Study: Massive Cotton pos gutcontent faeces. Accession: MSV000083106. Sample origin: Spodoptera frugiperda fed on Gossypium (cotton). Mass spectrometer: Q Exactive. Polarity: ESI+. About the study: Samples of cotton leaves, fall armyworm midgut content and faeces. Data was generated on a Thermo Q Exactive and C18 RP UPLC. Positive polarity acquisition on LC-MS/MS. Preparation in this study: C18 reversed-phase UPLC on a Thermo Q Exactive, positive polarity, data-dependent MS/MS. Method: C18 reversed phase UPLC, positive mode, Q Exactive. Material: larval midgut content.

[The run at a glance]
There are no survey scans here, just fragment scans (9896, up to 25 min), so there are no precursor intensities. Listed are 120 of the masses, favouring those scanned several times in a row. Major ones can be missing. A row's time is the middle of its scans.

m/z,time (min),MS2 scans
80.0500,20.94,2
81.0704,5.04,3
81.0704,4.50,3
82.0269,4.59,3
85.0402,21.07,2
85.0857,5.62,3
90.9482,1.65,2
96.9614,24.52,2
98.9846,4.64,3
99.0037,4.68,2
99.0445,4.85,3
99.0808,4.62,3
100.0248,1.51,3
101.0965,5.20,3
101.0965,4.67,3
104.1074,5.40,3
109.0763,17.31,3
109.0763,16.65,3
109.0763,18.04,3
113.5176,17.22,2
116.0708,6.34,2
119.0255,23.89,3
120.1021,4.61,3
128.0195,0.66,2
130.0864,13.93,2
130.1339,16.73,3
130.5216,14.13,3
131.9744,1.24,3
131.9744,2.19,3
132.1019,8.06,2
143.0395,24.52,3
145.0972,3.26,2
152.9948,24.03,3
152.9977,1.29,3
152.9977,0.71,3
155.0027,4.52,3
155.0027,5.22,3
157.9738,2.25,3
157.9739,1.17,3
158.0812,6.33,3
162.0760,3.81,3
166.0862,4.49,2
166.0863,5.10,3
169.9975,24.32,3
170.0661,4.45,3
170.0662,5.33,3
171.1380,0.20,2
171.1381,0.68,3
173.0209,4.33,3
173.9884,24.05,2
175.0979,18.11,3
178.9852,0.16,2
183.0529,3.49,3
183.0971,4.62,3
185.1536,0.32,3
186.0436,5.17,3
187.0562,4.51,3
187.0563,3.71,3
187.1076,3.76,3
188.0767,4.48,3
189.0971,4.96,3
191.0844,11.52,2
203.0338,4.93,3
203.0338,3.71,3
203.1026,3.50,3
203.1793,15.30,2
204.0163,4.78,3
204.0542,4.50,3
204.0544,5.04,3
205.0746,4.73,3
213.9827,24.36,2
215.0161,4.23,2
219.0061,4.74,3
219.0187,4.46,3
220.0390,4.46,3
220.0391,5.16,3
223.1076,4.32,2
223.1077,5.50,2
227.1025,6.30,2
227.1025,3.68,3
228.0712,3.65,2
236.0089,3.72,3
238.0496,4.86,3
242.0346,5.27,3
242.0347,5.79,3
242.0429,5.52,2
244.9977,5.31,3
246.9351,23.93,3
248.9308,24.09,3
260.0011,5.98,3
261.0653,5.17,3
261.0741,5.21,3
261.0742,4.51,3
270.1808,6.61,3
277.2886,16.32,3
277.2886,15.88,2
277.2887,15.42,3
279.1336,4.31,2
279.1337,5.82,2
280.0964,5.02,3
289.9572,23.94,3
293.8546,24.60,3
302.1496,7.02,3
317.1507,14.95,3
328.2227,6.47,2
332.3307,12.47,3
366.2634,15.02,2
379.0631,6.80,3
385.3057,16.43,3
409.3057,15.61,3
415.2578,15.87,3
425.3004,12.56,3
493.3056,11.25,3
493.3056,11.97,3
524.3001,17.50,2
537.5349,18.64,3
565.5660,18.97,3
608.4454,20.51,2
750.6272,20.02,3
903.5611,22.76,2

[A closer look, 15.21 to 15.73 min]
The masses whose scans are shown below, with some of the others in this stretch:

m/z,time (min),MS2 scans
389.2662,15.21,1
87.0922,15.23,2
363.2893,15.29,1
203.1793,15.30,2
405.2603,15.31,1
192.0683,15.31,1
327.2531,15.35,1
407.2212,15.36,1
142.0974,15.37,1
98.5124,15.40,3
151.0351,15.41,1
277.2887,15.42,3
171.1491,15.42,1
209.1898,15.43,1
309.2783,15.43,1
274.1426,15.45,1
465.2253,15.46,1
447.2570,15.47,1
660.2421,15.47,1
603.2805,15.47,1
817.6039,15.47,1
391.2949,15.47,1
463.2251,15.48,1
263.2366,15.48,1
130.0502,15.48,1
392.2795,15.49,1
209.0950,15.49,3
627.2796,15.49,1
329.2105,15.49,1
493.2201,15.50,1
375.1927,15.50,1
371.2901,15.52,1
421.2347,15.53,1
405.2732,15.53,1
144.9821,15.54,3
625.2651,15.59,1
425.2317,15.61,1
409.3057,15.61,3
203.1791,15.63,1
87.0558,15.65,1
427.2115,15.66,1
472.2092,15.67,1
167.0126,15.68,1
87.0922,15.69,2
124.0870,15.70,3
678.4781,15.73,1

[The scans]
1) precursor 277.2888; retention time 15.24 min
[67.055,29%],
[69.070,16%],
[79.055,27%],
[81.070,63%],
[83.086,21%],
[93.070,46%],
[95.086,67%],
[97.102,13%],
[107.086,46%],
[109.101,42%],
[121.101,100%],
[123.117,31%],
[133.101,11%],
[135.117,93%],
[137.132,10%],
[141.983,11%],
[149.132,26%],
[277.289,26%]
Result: Tentative composition C20H37+.
Peaks:
- 277.289 = precursor
- 149.132 = C11H17+
- 137.132 = C10H17+
- 135.117 = C10H15+
- 123.117 = C9H15+
- 121.101 = C9H13+
- 109.101 = C8H13+
- 107.086 = C8H11+
- 97.102 = C7H13+
- 95.086 = C7H11+
- 93.070 = C7H9+
- 83.086 = C6H11+
- 81.070 = C6H9+
- 79.055 = C6H7+
- 69.070 = C5H9+
- 67.055 = C5H7+

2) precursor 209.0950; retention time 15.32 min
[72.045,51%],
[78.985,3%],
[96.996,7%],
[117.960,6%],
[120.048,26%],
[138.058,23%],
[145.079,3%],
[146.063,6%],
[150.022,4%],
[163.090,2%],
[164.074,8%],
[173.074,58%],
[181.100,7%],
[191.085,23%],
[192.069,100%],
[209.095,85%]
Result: Tentative composition C7H17N2O3S+. This spectrum alone may not be enough to confirm it.
Peaks:
- 209.095 = precursor
- 192.069 = C7H14NO3S+ loss of NH3
- 191.085 = C7H15N2O2S+ loss of H2O
- 181.100 = C6H17N2O2S+ loss of CO
- 173.074 = C7H13N2OS+ loss of 2 H2O
- 164.074 = C6H14NO2S+ loss of CH3NO
- 146.063 = C6H12NOS+ loss of CH5NO2
- 138.058 = C4H12NO2S+ loss of C3H5NO
- 120.048 = C4H10NOS+ loss of C3H7NO2
- 96.996 = CH5O3S+
- 72.045 = C3H6NO+

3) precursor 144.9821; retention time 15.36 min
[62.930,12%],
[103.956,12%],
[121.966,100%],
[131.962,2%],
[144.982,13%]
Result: Likely inorganic or metal-containing ion.

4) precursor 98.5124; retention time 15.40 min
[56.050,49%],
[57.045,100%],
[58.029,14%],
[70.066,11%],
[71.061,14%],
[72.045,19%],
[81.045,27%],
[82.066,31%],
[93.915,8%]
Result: Unassigned.

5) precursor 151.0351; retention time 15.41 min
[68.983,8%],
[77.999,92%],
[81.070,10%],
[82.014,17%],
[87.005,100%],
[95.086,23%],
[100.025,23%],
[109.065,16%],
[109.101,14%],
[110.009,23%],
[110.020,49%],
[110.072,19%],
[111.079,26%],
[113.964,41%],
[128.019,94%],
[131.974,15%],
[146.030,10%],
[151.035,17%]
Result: Not annotated.

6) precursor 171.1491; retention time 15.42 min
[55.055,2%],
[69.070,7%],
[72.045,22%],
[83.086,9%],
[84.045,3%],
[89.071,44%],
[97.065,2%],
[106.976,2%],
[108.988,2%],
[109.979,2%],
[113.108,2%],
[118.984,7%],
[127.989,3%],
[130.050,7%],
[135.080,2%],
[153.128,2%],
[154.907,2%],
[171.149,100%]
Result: Tentatively 3-Cyclohexyl-1,1-dimethylurea, CN(C)C(=O)NC1CCCCC1 or a related isomer (C9H18N2O, [M+H]+).
Peaks:
- 171.149 = precursor
- 113.108 = C6H13N2+ loss of C3H6O
- 97.065 = C6H9O+ loss of C3H10N2
- 89.071 = C3H9N2O+ loss of C6H10
- 84.045 = C4H6NO+ loss of C5H13N
- 83.086 = C6H11+ loss of C3H8N2O
- 72.045 = C3H6NO+ loss of C6H13N
- 69.070 = C5H9+
- 55.055 = C4H7+
Candidates for C9H18N2O [M+H]+, with the chance of each:
- 3-Cyclohexyl-1,1-dimethylurea, CN(C)C(=O)NC1CCCCC1: 0.44
- none of these: 0.56

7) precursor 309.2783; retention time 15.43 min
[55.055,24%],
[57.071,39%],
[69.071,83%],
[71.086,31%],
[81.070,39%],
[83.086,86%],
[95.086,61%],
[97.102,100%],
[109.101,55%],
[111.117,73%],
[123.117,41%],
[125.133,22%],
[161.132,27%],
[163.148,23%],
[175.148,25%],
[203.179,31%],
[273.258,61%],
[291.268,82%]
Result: Ion formula C20H37O2+; adduct and structure open. Class: Fatty Acyls.
Peaks:
- 291.268 = C20H35O+ loss of H2O
- 273.258 = C20H33+ loss of 2 H2O
- 163.148 = C12H19+
- 161.132 = C12H17+
- 125.133 = C9H17+
- 123.117 = C9H15+
- 111.117 = C8H15+
- 109.101 = C8H13+
- 97.102 = C7H13+
- 95.086 = C7H11+
- 83.086 = C6H11+
- 81.070 = C6H9+
- 71.086 = C5H11+
- 69.071 = C5H9+
- 57.071 = C4H9+
- 55.055 = C4H7+

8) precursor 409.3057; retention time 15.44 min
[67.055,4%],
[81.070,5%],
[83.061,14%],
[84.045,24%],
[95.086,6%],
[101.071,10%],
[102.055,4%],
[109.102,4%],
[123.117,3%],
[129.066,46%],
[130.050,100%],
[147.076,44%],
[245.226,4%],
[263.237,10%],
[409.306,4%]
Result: Ion formula C23H41N2O4+; adduct and structure open. Class: Carboxylic acids and derivatives.
Peaks:
- 409.306 = precursor
- 263.237 = C18H31O+
- 147.076 = C5H11N2O3+
- 130.050 = C5H8NO3+
- 129.066 = C5H9N2O2+
- 101.071 = C4H9N2O+
- 95.086 = C7H11+
- 84.045 = C4H6NO+
- 83.061 = C4H7N2+
- 81.070 = C6H9+

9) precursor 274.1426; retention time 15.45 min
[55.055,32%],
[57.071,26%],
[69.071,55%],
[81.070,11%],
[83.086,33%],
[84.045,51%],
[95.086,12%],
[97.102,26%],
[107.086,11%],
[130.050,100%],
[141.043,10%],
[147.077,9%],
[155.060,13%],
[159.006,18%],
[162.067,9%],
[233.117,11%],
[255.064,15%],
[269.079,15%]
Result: Small ions: 130.050 C5H8NO3+, 107.086 C8H11+, 97.102 C7H13+, 95.086 C7H11+, 84.045 C4H6NO+, 83.086 C6H11+, 81.070 C6H9+, 69.071 C5H9+, 57.071 C4H9+, 55.055 C4H7+. Commonly read as 84.045 (glutamate or glutamine fragment), though other structures fit. Formula candidates: C16H20NO3+ 0.36.

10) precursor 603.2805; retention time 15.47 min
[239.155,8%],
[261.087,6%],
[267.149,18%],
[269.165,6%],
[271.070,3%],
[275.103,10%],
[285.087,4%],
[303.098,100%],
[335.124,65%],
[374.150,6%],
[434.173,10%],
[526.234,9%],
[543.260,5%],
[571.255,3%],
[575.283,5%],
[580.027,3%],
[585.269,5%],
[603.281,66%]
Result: Formula candidates: C33H39N4O7+ 0.15.

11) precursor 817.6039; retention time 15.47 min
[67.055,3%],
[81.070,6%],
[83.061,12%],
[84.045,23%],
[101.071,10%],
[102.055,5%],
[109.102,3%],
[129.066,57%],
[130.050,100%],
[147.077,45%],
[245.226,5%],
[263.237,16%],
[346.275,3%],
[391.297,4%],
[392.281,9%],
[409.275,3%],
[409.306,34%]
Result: Ion C46H81N4O8+, likely [2M+H]+ of C23H40N2O4; structure open. Class: Carboxylic acids and derivatives. This ion alone may not settle the call.
Peaks:
- 409.306 = C23H41N2O4+
- 392.281 = C23H38NO4+
- 391.297 = C23H39N2O3+
- 263.237 = C18H31O+
- 245.226 = C18H29+
- 147.077 = C5H11N2O3+
- 130.050 = C5H8NO3+
- 129.066 = C5H9N2O2+
- 102.055 = C4H8NO2+
- 101.071 = C4H9N2O+
- 84.045 = C4H6NO+
- 83.061 = C4H7N2+
- 81.070 = C6H9+

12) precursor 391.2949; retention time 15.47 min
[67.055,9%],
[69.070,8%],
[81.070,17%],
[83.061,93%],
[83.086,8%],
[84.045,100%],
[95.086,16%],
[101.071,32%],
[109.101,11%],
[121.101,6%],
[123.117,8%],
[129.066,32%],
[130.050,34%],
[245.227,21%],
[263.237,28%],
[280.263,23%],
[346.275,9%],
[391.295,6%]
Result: Elutes with scan 11, and the two masses fit one molecule, C23H40N2O4, as [2M+H]+ there and [M+H-H2O]+ here. The ion is then C23H39N2O3+.
Peaks:
- 391.295 = precursor
- 346.275 = C22H36NO2+ loss of CH3NO
- 280.263 = C18H34NO+
- 263.237 = C18H31O+
- 245.227 = C18H29+
- 130.050 = C5H8NO3+
- 129.066 = C5H9N2O2+
- 123.117 = C9H15+
- 121.101 = C9H13+
- 109.101 = C8H13+
- 101.071 = C4H9N2O+
- 95.086 = C7H11+
- 84.045 = C4H6NO+
- 83.086 = C6H11+
- 83.061 = C4H7N2+
- 81.070 = C6H9+
- 69.070 = C5H9+
- 67.055 = C5H7+

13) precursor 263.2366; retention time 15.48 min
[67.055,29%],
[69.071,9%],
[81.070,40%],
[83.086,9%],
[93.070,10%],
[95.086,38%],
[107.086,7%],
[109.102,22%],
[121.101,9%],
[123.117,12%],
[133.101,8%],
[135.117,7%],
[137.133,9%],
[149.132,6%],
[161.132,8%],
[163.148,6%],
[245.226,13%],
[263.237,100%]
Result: Ion formula C18H31O+; adduct and structure open. Class: Fatty Acyls.
Peaks:
- 263.237 = precursor
- 245.226 = C18H29+ loss of H2O
- 163.148 = C12H19+
- 161.132 = C12H17+
- 149.132 = C11H17+
- 137.133 = C10H17+
- 135.117 = C10H15+
- 133.101 = C10H13+
- 123.117 = C9H15+
- 121.101 = C9H13+
- 109.102 = C8H13+
- 107.086 = C8H11+
- 95.086 = C7H11+
- 93.070 = C7H9+
- 83.086 = C6H11+
- 81.070 = C6H9+
- 69.071 = C5H9+
- 67.055 = C5H7+

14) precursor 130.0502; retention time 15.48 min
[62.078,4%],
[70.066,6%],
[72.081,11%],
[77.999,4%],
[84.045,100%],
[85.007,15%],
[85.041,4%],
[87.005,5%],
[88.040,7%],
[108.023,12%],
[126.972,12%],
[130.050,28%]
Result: Ion formula C5H8NO3+; adduct and structure open. Class: Carboxylic acids and derivatives. May be an in-source fragment.
Peaks:
- 130.050 = precursor
- 88.040 = C3H6NO2+ loss of C2H2O
- 84.045 = C4H6NO+ loss of CH2O2

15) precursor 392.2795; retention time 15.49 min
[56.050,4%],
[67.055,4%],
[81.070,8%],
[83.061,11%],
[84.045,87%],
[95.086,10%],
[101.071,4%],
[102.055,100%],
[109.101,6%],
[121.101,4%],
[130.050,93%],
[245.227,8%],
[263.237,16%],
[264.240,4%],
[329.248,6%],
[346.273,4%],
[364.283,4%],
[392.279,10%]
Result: Comes out with scan 11, and together they fit one molecule, C23H40N2O4, as [2M+H]+ there and [M+H-NH3]+ here. So this ion is probably C23H38NO4+.
Peaks:
- 392.279 = precursor
- 329.248 = C22H33O2+ loss of CH5NO2
- 263.237 = C18H31O+
- 245.227 = C18H29+
- 130.050 = C5H8NO3+
- 109.101 = C8H13+
- 102.055 = C4H8NO2+
- 95.086 = C7H11+
- 84.045 = C4H6NO+
- 81.070 = C6H9+
- 56.050 = C3H6N+

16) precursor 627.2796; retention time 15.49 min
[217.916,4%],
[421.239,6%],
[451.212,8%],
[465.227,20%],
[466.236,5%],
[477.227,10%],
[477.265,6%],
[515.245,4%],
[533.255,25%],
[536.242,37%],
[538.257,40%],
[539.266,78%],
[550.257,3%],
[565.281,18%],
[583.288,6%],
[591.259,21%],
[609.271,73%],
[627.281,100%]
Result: Ion C35H39N4O7+, likely [M+H]+ of C35H38N4O7; structure open. Class: Tetrapyrroles and derivatives.
Peaks:
- 627.281 = precursor
- 609.271 = C35H37N4O6+ loss of H2O
- 591.259 = C35H35N4O5+ loss of 2 H2O
- 565.281 = C34H37N4O4+ loss of CH2O3
- 550.257 = C30H36N3O7+ loss of C5H3N
- 539.266 = C32H35N4O4+ loss of C3H4O3
- 538.257 = C29H36N3O7+ loss of C6H3N
- 536.242 = C29H34N3O7+ loss of C6H5N
- 477.227 = C29H33O6+
- 465.227 = C28H33O6+

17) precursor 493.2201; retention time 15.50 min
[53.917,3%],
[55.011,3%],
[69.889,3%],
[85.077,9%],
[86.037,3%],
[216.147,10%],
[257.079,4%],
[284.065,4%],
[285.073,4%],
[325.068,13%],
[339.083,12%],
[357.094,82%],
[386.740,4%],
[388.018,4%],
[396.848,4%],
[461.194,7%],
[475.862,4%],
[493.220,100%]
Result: Ion C27H34NaO7+, likely [M+Na]+ of C27H34O7; structure open.
Peaks:
- 493.220 = precursor
- 461.194 = C26H30NaO6+ loss of CH4O
- 357.094 = C17H18NaO7+
- 285.073 = C14H14NaO5+
- 257.079 = C13H14NaO4+

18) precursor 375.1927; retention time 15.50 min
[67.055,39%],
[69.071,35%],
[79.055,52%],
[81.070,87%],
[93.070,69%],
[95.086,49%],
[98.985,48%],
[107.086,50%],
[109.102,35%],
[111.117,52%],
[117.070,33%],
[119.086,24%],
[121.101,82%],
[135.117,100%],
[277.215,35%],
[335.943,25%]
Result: Tentative composition C20H32KO4+.
Peaks:
- 135.117 = C10H15+
- 121.101 = C9H13+
- 119.086 = C9H11+
- 117.070 = C9H9+
- 111.117 = C8H15+
- 109.102 = C8H13+
- 107.086 = C8H11+
- 98.985 = C2H4KO2+
- 95.086 = C7H11+
- 93.070 = C7H9+
- 81.070 = C6H9+
- 79.055 = C6H7+
- 69.071 = C5H9+
- 67.055 = C5H7+

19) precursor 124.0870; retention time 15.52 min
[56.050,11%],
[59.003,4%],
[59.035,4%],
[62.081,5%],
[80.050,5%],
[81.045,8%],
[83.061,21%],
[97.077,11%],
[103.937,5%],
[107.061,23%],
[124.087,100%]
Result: Ion formula C6H10N3+; adduct and structure open.
Peaks:
- 124.087 = precursor
- 107.061 = C6H7N2+ loss of NH3
- 97.077 = C5H9N2+ loss of HCN
- 83.061 = C4H7N2+ loss of C2H3N
- 81.045 = C4H5N2+ loss of C2H5N
- 80.050 = C5H6N+ loss of CH4N2
- 56.050 = C3H6N+ loss of C3H4N2

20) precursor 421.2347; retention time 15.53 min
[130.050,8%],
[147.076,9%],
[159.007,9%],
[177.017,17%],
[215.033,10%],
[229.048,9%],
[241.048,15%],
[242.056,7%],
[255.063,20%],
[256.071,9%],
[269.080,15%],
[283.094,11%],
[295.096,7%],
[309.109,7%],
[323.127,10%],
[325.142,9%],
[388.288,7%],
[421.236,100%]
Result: Small ions: 130.050 C5H8NO3+. Formula candidates: C20H38O7P+ 0.20; C25H34NaO4+ 0.10.

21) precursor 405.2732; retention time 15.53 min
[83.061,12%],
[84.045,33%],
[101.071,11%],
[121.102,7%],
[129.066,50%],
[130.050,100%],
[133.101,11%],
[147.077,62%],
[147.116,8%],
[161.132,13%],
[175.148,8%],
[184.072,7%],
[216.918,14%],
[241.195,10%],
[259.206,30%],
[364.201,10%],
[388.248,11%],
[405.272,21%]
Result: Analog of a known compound (CCCCCCCCCCCC(=O)NC(CCC(N)=O)C(=O)O); mass difference +76.0313, +C6H4. That gives C23H36N2O4 ([M+H]+). The link is tentative.
Peaks:
- 405.272 = precursor
- 388.248 = C23H34NO4+ loss of NH3
- 259.206 = C18H27O+
- 161.132 = C12H17+
- 147.116 = C11H15+
- 147.077 = C5H11N2O3+
- 133.101 = C10H13+
- 130.050 = C5H8NO3+
- 129.066 = C5H9N2O2+
- 101.071 = C4H9N2O+
- 84.045 = C4H6NO+
- 83.061 = C4H7N2+

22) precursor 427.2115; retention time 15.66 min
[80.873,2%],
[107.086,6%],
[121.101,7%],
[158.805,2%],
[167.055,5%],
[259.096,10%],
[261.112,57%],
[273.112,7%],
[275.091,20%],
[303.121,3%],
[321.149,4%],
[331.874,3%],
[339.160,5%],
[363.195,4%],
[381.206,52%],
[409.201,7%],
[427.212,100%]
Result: Ion formula C25H31O6+; adduct and structure open.
Peaks:
- 427.212 = precursor
- 409.201 = C25H29O5+ loss of H2O
- 381.206 = C24H29O4+ loss of CH2O2
- 363.195 = C24H27O3+ loss of CH2O2 + H2O
- 339.160 = C21H23O4+ loss of C4H8O2
- 321.149 = C21H21O3+
- 275.091 = C15H15O5+
- 273.112 = C16H17O4+
- 261.112 = C15H17O4+
- 167.055 = C5H11O6+
- 121.101 = C9H13+
- 107.086 = C8H11+

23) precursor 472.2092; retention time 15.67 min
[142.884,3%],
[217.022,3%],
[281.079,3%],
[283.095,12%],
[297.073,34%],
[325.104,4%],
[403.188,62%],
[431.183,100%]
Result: Formula candidates: C22H35NO8P+ 0.64. Top candidate: [M+H]+ of C22H34NO8P. Under C22H35NO8P+: fragments: 431.183 C20H32O8P+, 403.188 C19H32O7P+, 297.073 C10H18O8P+, 283.095 C10H20O7P+.

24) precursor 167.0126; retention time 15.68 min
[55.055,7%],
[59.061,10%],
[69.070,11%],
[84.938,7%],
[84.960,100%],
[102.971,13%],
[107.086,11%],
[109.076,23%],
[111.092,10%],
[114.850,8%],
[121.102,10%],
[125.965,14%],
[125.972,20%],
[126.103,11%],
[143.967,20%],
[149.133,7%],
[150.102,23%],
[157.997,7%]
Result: Likely inorganic or metal-containing ion. A better scan would help confirm this.

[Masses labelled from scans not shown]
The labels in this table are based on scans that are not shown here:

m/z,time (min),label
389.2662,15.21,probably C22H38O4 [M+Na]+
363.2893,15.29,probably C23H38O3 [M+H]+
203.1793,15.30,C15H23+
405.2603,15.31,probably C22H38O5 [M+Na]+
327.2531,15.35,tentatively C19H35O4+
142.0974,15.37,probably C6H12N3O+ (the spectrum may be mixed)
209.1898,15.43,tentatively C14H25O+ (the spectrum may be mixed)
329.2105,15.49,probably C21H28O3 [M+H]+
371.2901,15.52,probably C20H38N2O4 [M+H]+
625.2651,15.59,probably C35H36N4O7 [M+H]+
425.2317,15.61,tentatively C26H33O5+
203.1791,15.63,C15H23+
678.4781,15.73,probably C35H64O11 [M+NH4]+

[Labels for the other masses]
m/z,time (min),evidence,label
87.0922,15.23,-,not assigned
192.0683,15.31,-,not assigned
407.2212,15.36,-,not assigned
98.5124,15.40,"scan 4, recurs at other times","not assigned (perhaps background, or a peak's tail)"
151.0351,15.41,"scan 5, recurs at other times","not assigned (perhaps background, or a peak's tail)"
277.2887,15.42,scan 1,tentatively C20H37+
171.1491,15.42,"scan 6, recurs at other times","tentatively 3-Cyclohexyl-1,1-dimethylurea or an isomer, C9H18N2O [M+H]+ (perhaps background, or a peak's tail)"
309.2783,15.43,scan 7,C20H37O2+
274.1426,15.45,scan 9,not assigned
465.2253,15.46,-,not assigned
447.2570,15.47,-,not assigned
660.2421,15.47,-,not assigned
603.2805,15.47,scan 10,not assigned
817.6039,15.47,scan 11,probably C23H40N2O4 [2M+H]+
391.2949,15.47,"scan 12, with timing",probably [M+H-H2O]+ of the molecule that gives 817.6039 (C23H40N2O4)
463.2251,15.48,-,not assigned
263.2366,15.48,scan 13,C18H31O+
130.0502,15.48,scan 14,C5H8NO3+
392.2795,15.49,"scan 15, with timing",probably [M+H-NH3]+ of the molecule that gives 817.6039 (C23H40N2O4)
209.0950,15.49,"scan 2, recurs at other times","tentatively C7H17N2O3S+ (perhaps background, or a peak's tail)"
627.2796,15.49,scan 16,probably C35H38N4O7 [M+H]+
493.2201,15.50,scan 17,probably C27H34O7 [M+Na]+
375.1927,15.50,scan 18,tentatively C20H32KO4+
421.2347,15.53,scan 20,not assigned
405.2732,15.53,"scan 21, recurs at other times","probably C23H36N2O4 [M+H]+ (perhaps background, or a peak's tail)"
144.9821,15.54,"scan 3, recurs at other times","probably an inorganic or metal-containing ion (perhaps background, or a peak's tail)"
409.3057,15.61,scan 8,C23H41N2O4+
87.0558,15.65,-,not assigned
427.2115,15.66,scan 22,C25H31O6+
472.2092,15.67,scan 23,not assigned
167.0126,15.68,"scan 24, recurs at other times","probably an inorganic or metal-containing ion (perhaps background, or a peak's tail)"
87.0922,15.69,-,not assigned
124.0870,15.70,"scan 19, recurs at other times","C6H10N3+ (perhaps background, or a peak's tail)"

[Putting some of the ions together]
- At 15.47 min, 3 masses probably come from one molecule, C23H40N2O4: 817.6039 [2M+H]+, 391.2949 [M+H-H2O]+ and 392.2795 [M+H-NH3]+.